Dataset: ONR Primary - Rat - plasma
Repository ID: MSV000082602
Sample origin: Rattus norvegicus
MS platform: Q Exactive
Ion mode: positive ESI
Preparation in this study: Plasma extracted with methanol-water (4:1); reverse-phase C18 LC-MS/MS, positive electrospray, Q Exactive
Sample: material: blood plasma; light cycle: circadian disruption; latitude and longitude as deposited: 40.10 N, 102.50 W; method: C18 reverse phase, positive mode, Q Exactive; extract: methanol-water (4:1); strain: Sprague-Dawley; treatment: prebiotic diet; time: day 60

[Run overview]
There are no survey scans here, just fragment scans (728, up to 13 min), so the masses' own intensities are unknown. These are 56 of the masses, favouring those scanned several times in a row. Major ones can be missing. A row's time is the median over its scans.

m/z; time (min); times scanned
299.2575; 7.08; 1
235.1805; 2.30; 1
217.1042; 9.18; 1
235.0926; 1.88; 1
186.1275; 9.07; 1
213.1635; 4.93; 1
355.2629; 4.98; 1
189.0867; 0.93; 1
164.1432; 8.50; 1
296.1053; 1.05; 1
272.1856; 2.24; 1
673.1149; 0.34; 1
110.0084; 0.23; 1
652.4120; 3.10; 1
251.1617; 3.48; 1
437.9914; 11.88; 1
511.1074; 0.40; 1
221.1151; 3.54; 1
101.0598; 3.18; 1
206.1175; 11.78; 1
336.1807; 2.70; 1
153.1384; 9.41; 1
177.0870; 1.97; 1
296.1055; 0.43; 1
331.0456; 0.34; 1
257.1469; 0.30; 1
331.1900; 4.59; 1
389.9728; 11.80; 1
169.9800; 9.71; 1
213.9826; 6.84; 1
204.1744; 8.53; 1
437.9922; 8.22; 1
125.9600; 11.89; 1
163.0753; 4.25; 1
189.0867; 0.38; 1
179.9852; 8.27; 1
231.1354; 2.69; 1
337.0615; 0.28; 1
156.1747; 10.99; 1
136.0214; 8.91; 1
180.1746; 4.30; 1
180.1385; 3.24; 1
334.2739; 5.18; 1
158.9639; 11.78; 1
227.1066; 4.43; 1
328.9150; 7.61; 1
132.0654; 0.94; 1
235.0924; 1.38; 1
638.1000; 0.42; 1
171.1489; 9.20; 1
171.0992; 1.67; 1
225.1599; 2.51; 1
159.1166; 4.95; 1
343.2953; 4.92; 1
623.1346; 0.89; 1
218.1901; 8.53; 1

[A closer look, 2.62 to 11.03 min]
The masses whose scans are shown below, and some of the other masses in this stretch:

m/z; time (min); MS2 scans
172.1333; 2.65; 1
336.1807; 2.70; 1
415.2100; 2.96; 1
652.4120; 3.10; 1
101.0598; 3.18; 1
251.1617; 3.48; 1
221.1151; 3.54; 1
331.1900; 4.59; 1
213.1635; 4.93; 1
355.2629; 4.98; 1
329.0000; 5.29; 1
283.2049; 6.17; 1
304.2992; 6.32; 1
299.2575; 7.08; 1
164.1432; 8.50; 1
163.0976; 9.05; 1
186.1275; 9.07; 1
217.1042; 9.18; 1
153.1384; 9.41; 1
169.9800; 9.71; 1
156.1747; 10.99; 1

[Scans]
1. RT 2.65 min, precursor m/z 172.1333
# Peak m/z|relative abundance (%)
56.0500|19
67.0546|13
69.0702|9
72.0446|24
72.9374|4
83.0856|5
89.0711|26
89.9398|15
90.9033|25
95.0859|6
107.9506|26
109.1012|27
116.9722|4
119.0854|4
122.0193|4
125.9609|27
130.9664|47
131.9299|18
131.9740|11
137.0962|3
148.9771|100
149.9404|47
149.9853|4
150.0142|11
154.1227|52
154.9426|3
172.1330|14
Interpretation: The ion is C9H18NO2+. Much of the strong signal is not assigned to this ion.

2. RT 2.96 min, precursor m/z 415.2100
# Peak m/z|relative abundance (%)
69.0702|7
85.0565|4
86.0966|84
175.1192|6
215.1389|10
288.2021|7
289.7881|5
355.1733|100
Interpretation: Not annotated.

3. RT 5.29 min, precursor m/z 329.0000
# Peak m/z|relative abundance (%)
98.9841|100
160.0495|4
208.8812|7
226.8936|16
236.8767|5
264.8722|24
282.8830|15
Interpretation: Reads as inorganic or metal-containing ion. Estimated probability 0.80.

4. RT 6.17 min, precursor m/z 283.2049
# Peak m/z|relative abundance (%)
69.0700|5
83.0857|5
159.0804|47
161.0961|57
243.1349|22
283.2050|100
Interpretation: Best ion formula, uncertain: C20H27O+. Estimated probability 0.51.
Peak assignments:
69.0700 C5H9+
83.0857 C6H11+
159.0804 C11H11O+
161.0961 C11H13O+
283.2050 precursor

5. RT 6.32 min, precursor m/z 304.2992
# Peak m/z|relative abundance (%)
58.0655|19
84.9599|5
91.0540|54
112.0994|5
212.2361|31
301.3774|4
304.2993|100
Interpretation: Best ion formula, uncertain: C21H38N+. This spectrum alone may not be enough to confirm it. Estimated probability 0.69.
Candidates for C21H38N [M]+, with the chance of each:
54% Benzododecinium, CCCCCCCCCCCC[N+](C)(C)Cc1ccccc1
46% other
Peak assignments:
58.0655 C3H8N+
91.0540 C7H7+
304.2993 precursor

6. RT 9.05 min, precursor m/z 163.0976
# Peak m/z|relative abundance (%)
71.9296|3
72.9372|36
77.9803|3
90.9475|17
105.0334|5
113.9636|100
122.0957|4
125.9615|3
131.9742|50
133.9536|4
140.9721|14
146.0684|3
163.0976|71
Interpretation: Best ion formula, uncertain: C8H11N4+. This spectrum alone may not be enough to confirm it. Much of the strong signal is not assigned to this ion.

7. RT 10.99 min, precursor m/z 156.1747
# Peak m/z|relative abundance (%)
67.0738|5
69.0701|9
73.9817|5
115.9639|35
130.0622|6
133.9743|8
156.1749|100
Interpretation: Best ion formula, uncertain: C10H22N+.

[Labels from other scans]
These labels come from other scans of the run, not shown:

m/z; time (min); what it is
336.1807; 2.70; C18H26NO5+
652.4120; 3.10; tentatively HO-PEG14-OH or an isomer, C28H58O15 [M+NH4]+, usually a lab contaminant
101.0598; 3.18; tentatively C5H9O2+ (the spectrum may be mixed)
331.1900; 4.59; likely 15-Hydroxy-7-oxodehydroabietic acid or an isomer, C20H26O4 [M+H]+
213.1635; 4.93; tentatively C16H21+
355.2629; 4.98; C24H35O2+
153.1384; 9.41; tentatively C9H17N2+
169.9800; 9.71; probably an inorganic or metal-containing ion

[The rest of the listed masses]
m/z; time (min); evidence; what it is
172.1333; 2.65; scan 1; probably C9H18NO2+ (the spectrum may be mixed)
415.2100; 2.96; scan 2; unknown
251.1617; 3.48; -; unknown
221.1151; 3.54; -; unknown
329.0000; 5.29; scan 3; probably an inorganic or metal-containing ion
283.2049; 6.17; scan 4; tentatively C20H27O+
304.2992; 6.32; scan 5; tentatively C21H38N+
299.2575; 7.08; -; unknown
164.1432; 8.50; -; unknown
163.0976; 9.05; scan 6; tentatively C8H11N4+ (the spectrum may be mixed)
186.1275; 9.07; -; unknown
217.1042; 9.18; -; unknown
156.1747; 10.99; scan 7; tentatively C10H22N+